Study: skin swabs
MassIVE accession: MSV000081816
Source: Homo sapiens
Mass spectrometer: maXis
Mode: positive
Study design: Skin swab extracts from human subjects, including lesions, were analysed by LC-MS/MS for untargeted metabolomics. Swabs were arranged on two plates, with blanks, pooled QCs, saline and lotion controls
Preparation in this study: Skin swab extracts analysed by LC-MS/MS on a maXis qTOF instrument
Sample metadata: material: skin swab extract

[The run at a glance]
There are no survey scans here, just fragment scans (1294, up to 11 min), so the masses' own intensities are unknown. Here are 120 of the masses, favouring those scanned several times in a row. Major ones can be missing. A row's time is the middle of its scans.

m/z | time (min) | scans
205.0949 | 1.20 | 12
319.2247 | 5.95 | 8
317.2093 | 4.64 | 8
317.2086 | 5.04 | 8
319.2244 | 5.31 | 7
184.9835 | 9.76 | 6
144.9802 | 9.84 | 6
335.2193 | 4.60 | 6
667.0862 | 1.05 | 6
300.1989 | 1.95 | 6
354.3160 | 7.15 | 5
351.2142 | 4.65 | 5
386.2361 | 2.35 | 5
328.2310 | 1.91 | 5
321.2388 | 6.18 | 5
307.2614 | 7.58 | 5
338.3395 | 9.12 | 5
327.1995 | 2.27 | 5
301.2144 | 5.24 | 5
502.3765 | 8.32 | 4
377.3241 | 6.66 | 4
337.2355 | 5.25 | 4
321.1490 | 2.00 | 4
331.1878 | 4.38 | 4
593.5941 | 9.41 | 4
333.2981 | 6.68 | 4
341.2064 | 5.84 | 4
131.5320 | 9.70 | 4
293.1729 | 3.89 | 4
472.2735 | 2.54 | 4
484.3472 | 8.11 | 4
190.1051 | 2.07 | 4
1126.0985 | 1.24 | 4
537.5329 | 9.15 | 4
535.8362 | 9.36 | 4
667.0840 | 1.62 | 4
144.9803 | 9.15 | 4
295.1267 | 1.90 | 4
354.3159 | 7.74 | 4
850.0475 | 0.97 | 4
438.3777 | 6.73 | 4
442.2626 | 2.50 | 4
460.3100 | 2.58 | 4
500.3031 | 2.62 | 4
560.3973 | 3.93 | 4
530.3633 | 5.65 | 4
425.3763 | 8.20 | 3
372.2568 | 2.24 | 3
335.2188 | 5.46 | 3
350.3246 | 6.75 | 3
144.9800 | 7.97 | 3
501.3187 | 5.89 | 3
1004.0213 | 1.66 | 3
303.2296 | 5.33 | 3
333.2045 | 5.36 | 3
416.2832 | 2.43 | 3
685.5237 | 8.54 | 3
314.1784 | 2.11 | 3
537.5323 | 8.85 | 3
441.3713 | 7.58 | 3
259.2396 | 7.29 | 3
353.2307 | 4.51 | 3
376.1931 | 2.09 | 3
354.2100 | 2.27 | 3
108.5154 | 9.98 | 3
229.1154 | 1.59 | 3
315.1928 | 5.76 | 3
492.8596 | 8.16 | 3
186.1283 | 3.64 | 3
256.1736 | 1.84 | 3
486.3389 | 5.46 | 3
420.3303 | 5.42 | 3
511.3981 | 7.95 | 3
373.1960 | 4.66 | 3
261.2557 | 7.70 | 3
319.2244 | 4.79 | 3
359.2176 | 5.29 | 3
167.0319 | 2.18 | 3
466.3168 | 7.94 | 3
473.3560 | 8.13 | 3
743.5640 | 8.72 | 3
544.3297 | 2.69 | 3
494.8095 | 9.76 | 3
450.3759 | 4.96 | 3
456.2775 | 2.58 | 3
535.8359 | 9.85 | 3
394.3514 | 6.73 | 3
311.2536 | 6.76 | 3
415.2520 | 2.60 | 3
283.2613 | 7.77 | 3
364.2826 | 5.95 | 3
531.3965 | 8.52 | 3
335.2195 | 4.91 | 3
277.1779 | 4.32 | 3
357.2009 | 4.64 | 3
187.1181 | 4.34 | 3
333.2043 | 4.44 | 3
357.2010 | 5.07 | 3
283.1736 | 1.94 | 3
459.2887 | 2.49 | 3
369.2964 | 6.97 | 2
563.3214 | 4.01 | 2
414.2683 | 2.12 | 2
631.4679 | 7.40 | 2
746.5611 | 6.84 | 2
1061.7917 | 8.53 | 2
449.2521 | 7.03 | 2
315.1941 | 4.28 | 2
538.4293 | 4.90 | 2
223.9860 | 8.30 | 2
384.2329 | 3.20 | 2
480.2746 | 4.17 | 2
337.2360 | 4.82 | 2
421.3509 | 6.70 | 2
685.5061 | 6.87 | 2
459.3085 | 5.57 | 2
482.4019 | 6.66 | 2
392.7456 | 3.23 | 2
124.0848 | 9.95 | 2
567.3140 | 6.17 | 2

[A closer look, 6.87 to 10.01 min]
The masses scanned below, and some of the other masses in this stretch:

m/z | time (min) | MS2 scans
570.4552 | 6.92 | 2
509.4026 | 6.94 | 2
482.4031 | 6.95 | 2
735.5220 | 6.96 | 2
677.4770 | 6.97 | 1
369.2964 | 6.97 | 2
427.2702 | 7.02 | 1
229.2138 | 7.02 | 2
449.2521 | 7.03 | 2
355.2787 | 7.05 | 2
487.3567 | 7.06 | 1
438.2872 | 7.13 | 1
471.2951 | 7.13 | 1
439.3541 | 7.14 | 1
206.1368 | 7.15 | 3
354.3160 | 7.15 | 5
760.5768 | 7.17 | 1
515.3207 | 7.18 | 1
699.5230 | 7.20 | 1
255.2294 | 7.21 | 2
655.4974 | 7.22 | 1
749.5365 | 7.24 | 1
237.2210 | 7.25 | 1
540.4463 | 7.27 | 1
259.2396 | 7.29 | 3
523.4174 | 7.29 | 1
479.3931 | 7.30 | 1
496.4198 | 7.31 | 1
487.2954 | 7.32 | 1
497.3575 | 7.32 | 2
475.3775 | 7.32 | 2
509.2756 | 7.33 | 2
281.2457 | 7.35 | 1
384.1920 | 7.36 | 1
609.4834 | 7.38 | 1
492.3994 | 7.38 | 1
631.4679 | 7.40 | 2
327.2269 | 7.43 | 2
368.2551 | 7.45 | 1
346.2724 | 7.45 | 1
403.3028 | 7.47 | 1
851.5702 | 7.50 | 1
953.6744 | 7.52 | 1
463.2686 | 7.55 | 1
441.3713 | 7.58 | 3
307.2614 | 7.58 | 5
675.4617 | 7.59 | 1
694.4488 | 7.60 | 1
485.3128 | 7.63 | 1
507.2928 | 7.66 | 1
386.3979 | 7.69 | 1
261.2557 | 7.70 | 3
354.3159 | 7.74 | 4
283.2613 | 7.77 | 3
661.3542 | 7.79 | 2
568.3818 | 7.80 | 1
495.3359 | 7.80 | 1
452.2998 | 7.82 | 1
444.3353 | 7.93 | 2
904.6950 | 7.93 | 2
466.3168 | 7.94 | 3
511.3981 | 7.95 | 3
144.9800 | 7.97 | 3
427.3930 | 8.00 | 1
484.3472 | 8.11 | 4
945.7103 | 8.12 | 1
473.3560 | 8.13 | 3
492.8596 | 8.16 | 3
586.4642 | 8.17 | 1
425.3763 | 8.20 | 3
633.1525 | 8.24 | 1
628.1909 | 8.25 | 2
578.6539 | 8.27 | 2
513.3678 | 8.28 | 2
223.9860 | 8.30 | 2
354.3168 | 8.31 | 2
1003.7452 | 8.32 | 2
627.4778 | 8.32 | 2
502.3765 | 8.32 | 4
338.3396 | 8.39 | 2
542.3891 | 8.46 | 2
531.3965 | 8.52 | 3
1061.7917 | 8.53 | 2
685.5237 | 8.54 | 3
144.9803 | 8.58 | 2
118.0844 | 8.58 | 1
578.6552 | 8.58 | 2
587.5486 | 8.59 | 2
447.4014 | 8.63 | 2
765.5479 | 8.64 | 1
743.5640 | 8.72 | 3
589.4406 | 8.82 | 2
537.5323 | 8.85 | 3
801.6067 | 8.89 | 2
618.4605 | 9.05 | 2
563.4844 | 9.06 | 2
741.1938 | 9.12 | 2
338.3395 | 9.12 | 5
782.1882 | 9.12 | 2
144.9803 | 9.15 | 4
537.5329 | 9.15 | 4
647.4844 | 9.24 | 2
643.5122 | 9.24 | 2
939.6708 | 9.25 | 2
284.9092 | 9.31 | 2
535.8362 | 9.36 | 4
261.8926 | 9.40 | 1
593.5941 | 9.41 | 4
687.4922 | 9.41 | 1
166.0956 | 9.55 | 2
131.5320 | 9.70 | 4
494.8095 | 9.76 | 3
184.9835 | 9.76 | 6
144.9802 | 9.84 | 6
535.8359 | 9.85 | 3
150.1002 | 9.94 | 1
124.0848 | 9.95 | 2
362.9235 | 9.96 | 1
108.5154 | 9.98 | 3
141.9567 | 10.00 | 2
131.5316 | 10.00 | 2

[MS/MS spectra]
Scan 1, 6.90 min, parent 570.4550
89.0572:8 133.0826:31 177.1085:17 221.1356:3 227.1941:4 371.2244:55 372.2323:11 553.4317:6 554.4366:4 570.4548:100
Ion formula probably C36H60NO4+. This scan alone may not settle the call.
Peaks:
570.4548: C36H60NO4+ precursor
371.2244: C23H31O4+

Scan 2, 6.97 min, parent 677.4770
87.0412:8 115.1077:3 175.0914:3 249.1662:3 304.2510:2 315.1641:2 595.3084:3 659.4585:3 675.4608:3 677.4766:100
Ion formula probably C34H70NaO11+. This ion alone may not settle the call.

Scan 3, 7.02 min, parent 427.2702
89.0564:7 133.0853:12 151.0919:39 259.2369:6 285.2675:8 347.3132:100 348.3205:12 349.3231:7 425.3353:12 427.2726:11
[M+H]+ of C20H42O7S; probably 2-[2-(2-tetradecoxyethoxy)ethoxy]ethyl hydrogen sulfate, CCCCCCCCCCCCCCOCCOCCOCCOS(=O)(=O)O or a near isomer. Likely class: Organic sulfuric acids and derivatives. This ion alone may not settle the call.
Peaks:
347.3132: C20H43O4+ (SO3 lost)
133.0853: C6H13O3+

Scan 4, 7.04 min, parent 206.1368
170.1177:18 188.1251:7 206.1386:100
Ion formula probably C9H20NO4+. This scan alone may not settle the call.
Ranked candidates for C9H19NO4 [M+H]+:
Dexpanthenol, CC(C)(CO)C(O)C(=O)NCCCO: 0.12
2-(hydroxymethyl)-6-propylpiperidine-3,4,5-triol, CCCC1NC(CO)C(O)C(O)C1O: 0.10
CCCC(O)C1NC(CO)C(O)C1O: 0.08
2-propylazepane-3,4,5,6-tetrol, CCCC1NCC(O)C(O)C(O)C1O: 0.05
something else: 0.65
Peaks:
206.1386: C9H20NO4+ precursor
170.1177: C9H16NO2+ (2 H2O lost)

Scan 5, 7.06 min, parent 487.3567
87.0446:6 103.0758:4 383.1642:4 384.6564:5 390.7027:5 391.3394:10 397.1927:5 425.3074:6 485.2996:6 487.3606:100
Ion formula probably C25H52NaO7+. This ion alone may not settle the call.

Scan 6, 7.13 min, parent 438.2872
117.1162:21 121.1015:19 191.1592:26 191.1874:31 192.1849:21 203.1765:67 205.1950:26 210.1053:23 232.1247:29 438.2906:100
Fragments with one fitting formula: 121.1015 C9H13+.

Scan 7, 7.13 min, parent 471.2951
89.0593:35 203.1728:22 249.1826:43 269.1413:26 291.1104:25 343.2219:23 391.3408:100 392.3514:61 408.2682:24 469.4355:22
Ion formula C22H47O8S+; adduct and structure open. This scan alone may not settle the call.

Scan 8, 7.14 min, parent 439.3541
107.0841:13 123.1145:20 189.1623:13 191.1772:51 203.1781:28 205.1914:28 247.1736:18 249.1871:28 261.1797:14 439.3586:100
Ion formula C30H47O2+; adduct and structure open.

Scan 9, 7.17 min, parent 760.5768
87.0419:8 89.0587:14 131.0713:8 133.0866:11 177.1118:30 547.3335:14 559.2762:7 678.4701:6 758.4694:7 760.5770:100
Ion formula probably C38H82NO13+.

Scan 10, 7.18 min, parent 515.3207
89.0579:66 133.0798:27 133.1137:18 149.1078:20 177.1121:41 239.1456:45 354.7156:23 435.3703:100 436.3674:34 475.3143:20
Ion formula probably C24H51O9S+. This scan alone may not settle the call.

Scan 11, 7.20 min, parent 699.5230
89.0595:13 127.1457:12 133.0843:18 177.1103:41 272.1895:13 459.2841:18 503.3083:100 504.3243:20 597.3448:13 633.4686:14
Ion formula probably C36H75O12+. This ion alone may not settle the call.
Peaks:
503.3083: C22H47O12+
459.2841: C20H43O11+
177.1103: C8H17O4+
133.0843: C6H13O3+
89.0595: C4H9O2+

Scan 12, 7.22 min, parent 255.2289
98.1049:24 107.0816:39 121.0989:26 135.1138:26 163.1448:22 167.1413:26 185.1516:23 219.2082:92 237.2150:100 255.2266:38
Ion formula C16H31O2+; adduct and structure open. This scan alone may not settle the call.

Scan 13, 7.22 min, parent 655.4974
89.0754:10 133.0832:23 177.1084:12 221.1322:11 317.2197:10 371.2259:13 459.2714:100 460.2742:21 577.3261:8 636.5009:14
Ion formula probably C34H71O11+. This scan alone may not settle the call. Some main peaks are unassigned, so the spectrum may be mixed.

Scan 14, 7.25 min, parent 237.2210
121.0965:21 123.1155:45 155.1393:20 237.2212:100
Ion C16H29O+, likely [M+H]+ of C16H28O; structure open.
Ranked candidates for C16H28O [M+H]+:
Ambroxide, CC1(C)CCCC2(C)C1CCC1(C)OCCC12: 0.41
CC1(C)CC23CCC1C2(C)CCCC3(C)CO: 0.03
something else: 0.56
Peaks:
237.2212: C16H29O+ precursor
123.1155: C9H15+

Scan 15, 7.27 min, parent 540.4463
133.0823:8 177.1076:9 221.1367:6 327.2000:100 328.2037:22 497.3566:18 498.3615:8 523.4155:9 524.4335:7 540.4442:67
Ion formula probably C28H62NO8+.
Ranked candidates for C28H58O8 [M+NH4]+:
CCCCCCCCCCCCCCOCCOCCOCCOCCOCCOCCOCCO: 0.44
something else: 0.56
Peaks:
540.4442: C28H62NO8+ precursor
523.4155: C28H59O8+ (NH3 lost)
327.2000: C14H31O8+

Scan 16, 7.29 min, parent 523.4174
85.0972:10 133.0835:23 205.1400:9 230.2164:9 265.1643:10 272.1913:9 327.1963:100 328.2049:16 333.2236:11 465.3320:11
Ion formula C28H59O8+; adduct and structure open. This scan alone may not settle the call. Some main peaks are unassigned, so the spectrum may be mixed.

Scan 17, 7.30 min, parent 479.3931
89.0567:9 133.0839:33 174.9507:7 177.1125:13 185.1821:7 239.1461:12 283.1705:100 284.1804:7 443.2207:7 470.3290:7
Ion C26H55O7+, likely [M+H]+ of C26H54O7; structure open. Some main peaks are unassigned, so the spectrum may be mixed.

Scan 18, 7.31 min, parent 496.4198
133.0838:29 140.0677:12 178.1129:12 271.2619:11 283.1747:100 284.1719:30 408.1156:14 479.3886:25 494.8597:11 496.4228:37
Appears at about the same time as scan 17, and the two masses fit one molecule, C26H54O7, as [M+H]+ there and [M+NH4]+ here. That would make the ion C26H58NO7+.
Peaks:
496.4228: C26H58NO7+ precursor
479.3886: C26H55O7+ (NH3 lost)
284.1719: C11H26NO7+
283.1747: C12H27O7+
271.2619: C17H35O2+

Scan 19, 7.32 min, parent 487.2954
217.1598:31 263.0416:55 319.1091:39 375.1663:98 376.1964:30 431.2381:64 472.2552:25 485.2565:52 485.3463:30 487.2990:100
Ion formula probably C29H44O4P+. Some main peaks are unassigned, so the spectrum may be mixed.

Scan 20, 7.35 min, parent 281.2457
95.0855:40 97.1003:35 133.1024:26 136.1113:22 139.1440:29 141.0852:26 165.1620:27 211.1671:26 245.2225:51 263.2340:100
Ion formula C18H33O2+; adduct and structure open.

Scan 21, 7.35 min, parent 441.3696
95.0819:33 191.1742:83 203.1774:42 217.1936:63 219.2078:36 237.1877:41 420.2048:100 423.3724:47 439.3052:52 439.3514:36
Ion formula probably C30H49O2+. This scan alone may not settle the call.

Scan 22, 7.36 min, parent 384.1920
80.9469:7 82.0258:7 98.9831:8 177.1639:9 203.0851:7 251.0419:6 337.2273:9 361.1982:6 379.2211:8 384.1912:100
Ion formula probably C24H27NNaO2+. This ion alone may not settle the call.

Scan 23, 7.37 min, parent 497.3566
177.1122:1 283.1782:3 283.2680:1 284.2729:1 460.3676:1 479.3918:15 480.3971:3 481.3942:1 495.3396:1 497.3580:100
Ion formula probably C30H50NaO4+. This ion alone may not settle the call.

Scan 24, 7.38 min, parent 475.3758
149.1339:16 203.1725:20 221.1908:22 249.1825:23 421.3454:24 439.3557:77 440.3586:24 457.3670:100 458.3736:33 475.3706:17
Ion formula probably C30H51O4+.
Peaks:
457.3670: C30H49O3+ (H2O lost)
439.3557: C30H47O2+ (2 H2O lost)
421.3454: C30H45O+ (3 H2O lost)
249.1825: C16H25O2+
221.1908: C15H25O+
149.1339: C11H17+

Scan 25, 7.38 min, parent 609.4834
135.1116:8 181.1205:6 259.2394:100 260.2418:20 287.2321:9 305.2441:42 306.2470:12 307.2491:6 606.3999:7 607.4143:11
Ion formula probably C40H65O4+. This scan alone may not settle the call.
Peaks:
305.2441: C20H33O2+
259.2394: C19H31+
181.1205: C11H17O2+

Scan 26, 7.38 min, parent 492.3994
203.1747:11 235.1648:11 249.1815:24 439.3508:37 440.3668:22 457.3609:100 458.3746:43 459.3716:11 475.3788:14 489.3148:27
Ion formula probably C30H54NO4+. This scan alone may not settle the call.

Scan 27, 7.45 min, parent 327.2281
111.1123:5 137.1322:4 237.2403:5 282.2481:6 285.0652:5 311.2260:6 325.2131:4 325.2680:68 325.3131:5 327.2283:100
Ion formula probably C20H32NaO2+. This ion alone may not settle the call.

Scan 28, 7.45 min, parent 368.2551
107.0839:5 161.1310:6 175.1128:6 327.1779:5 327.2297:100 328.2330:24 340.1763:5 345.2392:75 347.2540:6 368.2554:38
Ion formula probably C22H35NNaO2+. This ion alone may not settle the call.
Peaks:
368.2554: C22H35NNaO2+ precursor
175.1128: C12H15O+

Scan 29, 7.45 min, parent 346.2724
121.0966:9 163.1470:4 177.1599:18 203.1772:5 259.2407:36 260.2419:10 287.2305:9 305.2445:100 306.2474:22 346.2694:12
Ion formula probably C22H36NO2+.
Peaks:
305.2445: C20H33O2+ (C2H3N lost)
259.2407: C19H31+ (C3H5NO2 lost)
203.1772: C15H23+
163.1470: C12H19+

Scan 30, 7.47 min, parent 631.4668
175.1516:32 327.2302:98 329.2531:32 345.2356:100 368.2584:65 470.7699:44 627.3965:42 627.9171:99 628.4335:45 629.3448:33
Ion formula probably C40H64NaO4+. This scan alone may not settle the call. Some main peaks are unassigned, so the spectrum may be mixed.

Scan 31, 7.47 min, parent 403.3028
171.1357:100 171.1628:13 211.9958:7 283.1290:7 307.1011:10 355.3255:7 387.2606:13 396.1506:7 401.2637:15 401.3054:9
Ion formula probably C22H43O6+. This scan alone may not settle the call.
Ranked candidates for C22H42O6 [M+H]+:
Triethylene glycol bis(2-ethylhexanoate), CCCCC(CC)C(=O)OCCOCCOCCOC(=O)C(CC)CCCC: 0.11
something else: 0.89
Peaks:
171.1357: C10H19O2+

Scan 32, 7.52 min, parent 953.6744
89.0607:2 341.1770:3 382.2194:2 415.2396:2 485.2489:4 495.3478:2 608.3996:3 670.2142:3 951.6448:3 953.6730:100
Fragments with one fitting formula: 89.0607 C4H9O2+. Commonly read as 89.0607 (polyethylene glycol unit), though other structures fit.

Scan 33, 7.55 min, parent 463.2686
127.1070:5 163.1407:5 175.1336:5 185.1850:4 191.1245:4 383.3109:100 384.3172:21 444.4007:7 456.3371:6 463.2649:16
Ion formula probably C21H44NaO7S+.
Ranked candidates for C21H44O7S [M+Na]+:
2-[2-(2-pentadecoxyethoxy)ethoxy]ethyl hydrogen sulfate, CCCCCCCCCCCCCCCOCCOCCOCCOS(=O)(=O)O: 0.40
something else: 0.60
Peaks:
463.2649: C21H44NaO7S+ precursor
383.3109: C21H44NaO4+ (SO3 lost)
175.1336: C9H19O3+

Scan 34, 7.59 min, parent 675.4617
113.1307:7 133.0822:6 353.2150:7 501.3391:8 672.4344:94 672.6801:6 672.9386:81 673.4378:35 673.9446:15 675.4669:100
Ion formula probably C34H68NaO11+. Some main peaks are unassigned, so the spectrum may be mixed.

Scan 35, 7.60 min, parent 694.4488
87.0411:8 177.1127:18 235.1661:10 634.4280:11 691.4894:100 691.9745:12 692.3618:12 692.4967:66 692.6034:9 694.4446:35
Precursor loses C2H4O2 to 634.4280.

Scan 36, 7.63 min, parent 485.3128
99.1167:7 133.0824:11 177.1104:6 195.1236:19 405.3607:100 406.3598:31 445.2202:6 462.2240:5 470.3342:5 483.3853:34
Ion C23H49O8S+, likely [M+H]+ of C23H48O8S; structure open. Likely class: Organic sulfuric acids and derivatives. This scan alone may not settle the call.
Ranked candidates for C23H48O8S [M+H]+:
CCCCCCCCCCCCCCCOCCOCCOCCOCCOS(=O)(=O)O: 0.42
something else: 0.58
Peaks:
405.3607: C23H49O5+ (SO3 lost)
195.1236: C8H19O5+
177.1104: C8H17O4+
99.1167: C7H15+

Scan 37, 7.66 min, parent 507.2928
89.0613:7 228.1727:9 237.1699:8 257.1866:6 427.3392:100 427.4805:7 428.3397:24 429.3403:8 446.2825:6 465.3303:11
Elutes with scan 36, and the two masses fit one molecule, C23H48O8S, as [M+H]+ there and [M+Na]+ here. The ion is then C23H48NaO8S+.
Peaks:
427.3392: C23H48NaO5+ (SO3 lost)
237.1699: C11H25O5+
89.0613: C4H9O2+

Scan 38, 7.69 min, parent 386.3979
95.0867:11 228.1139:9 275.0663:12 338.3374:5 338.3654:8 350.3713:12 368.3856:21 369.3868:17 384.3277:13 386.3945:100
Ion formula probably C24H52NO2+.

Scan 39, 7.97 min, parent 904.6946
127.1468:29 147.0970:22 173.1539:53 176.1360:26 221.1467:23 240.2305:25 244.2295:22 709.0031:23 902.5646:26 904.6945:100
Ion formula probably C46H98NO15+. This ion alone may not settle the call.

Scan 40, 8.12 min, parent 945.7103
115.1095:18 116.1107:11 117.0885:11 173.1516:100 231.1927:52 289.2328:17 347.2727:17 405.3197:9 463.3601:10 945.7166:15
Ion formula probably C49H101O16+. Likely class: Organooxygen compounds.
Ranked candidates for C49H100O16 [M+H]+:
CCCCOC(C)COC(C)COC(C)COC(C)COC(C)COC(C)COC(C)COC(C)COC(C)COC(C)COC(C)COC(C)COC(C)COC(C)COC(C)CO: 0.11
CCCCOCC(C)OCC(C)OCC(C)OCC(C)OCC(C)OCC(C)OCC(C)OCC(C)OCC(C)OCC(C)OCC(C)OCC(C)OCC(C)OCC(C)OCC(C)O (in silico): 0.07
CC(C)COC(C)COC(C)COC(C)COC(C)COC(C)COC(C)COC(C)COC(C)COC(C)COC(C)COC(C)COC(C)COC(C)COC(C)COC(C)CO: 0.06
something else: 0.76
Peaks:
945.7166: C49H101O16+ precursor
405.3197: C22H45O6+
347.2727: C26H35+
231.1927: C13H27O3+
173.1516: C10H21O2+

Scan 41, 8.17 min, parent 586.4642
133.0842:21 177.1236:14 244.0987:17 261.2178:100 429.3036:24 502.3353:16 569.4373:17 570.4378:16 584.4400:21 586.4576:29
Ranked ion formulas (unconfirmed): C35H60N3O4+, score 0.10. Precursor loses NH3 to 569.4373.

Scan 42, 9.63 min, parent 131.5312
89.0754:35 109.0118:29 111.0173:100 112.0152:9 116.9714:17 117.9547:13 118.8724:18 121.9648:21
Reads as inorganic or metal-containing ion. This scan alone may not settle the call.

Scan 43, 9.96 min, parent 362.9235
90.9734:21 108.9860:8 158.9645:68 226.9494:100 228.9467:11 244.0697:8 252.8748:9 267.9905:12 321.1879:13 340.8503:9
Reads as salt cluster ion.

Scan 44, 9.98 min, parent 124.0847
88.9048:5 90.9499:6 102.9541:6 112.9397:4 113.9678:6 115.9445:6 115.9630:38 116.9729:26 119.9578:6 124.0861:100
Reads as inorganic or metal-containing ion. This scan alone may not settle the call.

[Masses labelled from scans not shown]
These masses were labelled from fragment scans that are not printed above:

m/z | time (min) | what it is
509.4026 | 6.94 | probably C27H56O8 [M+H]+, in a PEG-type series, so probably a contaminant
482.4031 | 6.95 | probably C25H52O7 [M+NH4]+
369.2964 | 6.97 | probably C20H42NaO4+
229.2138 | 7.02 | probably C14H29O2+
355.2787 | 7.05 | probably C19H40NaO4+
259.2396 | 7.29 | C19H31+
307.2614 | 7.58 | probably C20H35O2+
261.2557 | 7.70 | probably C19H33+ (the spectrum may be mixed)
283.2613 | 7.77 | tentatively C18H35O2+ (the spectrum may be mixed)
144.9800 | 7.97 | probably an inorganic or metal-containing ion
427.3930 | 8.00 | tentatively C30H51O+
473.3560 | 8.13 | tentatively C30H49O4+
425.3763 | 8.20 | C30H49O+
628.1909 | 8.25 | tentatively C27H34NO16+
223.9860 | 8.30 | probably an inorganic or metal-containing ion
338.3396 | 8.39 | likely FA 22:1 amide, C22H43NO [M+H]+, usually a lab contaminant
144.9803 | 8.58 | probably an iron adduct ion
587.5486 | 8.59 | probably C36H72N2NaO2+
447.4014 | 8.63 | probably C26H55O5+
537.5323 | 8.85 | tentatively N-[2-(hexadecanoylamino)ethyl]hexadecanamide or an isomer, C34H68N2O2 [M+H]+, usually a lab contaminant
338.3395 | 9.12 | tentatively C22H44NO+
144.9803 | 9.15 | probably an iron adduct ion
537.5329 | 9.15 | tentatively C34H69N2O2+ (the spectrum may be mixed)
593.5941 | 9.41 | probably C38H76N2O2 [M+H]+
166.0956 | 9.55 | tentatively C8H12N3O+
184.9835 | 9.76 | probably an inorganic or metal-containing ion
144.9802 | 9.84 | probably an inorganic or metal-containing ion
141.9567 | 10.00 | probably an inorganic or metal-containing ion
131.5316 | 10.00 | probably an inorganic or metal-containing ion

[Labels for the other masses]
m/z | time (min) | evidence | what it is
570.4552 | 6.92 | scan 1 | tentatively C36H60NO4+
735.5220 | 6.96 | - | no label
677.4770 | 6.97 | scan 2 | tentatively C34H70NaO11+
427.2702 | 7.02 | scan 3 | likely 2-[2-(2-tetradecoxyethoxy)ethoxy]ethyl hydrogen sulfate or an isomer, C20H42O7S [M+H]+, usually a lab contaminant
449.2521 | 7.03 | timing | probably [M+Na]+ of the molecule that gives 427.2702 (C20H42O7S), usually a lab contaminant
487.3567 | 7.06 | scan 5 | tentatively C25H52NaO7+
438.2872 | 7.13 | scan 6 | no label
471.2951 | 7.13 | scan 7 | probably C22H47O8S+
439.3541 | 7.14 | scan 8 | probably C30H47O2+
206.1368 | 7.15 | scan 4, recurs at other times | tentatively C9H20NO4+ (perhaps background, or a peak's tail)
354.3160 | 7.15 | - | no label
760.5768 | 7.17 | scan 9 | tentatively C38H82NO13+
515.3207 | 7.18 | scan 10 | tentatively C24H51O9S+
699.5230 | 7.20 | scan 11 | tentatively C36H75O12+
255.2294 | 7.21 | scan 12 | probably C16H31O2+
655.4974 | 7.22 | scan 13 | tentatively C34H71O11+ (the spectrum may be mixed)
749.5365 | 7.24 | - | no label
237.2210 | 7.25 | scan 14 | probably C16H28O [M+H]+
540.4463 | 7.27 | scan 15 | tentatively C28H62NO8+
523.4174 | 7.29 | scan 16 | probably C28H59O8+ (the spectrum may be mixed)
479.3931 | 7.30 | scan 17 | probably C26H54O7 [M+H]+ (the spectrum may be mixed)
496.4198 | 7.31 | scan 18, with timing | probably [M+NH4]+ of the molecule that gives 479.3931 (C26H54O7)
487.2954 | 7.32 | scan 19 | tentatively C29H44O4P+ (the spectrum may be mixed)
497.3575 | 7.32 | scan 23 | tentatively C30H50NaO4+
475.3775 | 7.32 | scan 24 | tentatively C30H51O4+
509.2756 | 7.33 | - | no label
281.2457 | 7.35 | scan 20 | probably C18H33O2+
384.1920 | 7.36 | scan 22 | tentatively C24H27NNaO2+
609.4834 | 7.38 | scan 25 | tentatively C40H65O4+
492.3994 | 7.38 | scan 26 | tentatively C30H54NO4+
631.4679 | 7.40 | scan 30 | tentatively C40H64NaO4+ (the spectrum may be mixed)
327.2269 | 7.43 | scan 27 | tentatively C20H32NaO2+
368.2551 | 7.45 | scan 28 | tentatively C22H35NNaO2+
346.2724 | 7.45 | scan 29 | tentatively C22H36NO2+
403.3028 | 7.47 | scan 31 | tentatively C22H43O6+
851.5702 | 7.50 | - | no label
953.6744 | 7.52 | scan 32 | no label
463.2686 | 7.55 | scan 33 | tentatively C21H44NaO7S+
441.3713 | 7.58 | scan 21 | tentatively C30H49O2+
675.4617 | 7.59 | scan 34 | tentatively C34H68NaO11+ (the spectrum may be mixed)
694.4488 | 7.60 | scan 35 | no label
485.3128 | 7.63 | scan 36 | probably C23H48O8S [M+H]+
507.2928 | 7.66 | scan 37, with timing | probably [M+Na]+ of the molecule that gives 485.3128 (C23H48O8S)
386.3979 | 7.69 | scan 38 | tentatively C24H52NO2+
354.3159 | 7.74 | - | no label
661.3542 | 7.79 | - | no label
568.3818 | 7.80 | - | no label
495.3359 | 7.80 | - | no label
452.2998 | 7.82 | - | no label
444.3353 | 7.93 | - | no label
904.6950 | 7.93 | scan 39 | tentatively C46H98NO15+
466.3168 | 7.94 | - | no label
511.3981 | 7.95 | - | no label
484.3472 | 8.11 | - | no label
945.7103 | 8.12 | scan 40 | tentatively C49H101O16+
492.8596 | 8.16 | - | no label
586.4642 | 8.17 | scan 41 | no label
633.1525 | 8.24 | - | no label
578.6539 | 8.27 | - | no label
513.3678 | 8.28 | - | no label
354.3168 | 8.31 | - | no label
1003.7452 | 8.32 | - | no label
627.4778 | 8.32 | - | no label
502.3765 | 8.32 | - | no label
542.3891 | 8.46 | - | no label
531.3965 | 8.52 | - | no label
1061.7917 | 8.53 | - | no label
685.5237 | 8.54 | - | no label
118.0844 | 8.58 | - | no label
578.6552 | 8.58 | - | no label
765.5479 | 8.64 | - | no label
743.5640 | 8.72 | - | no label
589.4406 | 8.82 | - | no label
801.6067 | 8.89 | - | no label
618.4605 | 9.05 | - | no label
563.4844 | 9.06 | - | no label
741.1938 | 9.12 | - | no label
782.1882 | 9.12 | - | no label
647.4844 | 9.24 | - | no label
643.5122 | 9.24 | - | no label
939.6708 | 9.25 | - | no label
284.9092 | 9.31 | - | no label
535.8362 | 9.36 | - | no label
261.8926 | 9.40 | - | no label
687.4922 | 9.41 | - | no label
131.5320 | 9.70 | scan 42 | probably an inorganic or metal-containing ion
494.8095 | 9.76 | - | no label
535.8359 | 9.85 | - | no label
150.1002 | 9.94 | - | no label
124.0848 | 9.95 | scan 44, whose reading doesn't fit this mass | no label
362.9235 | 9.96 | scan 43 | probably a salt cluster ion
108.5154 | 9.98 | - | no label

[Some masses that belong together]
- At 7.02 min, 2 masses probably come from one molecule, likely 2-[2-(2-tetradecoxyethoxy)ethoxy]ethyl hydrogen sulfate or an isomer (C20H42O7S), usually a lab contaminant: 427.2702 [M+H]+ and 449.2521 [M+Na]+.
- At 7.30 min, 2 masses probably come from one molecule, C26H54O7: 479.3931 [M+H]+ and 496.4198 [M+NH4]+.
- At 7.63 min, 2 masses probably come from one molecule, C23H48O8S: 485.3128 [M+H]+ and 507.2928 [M+Na]+.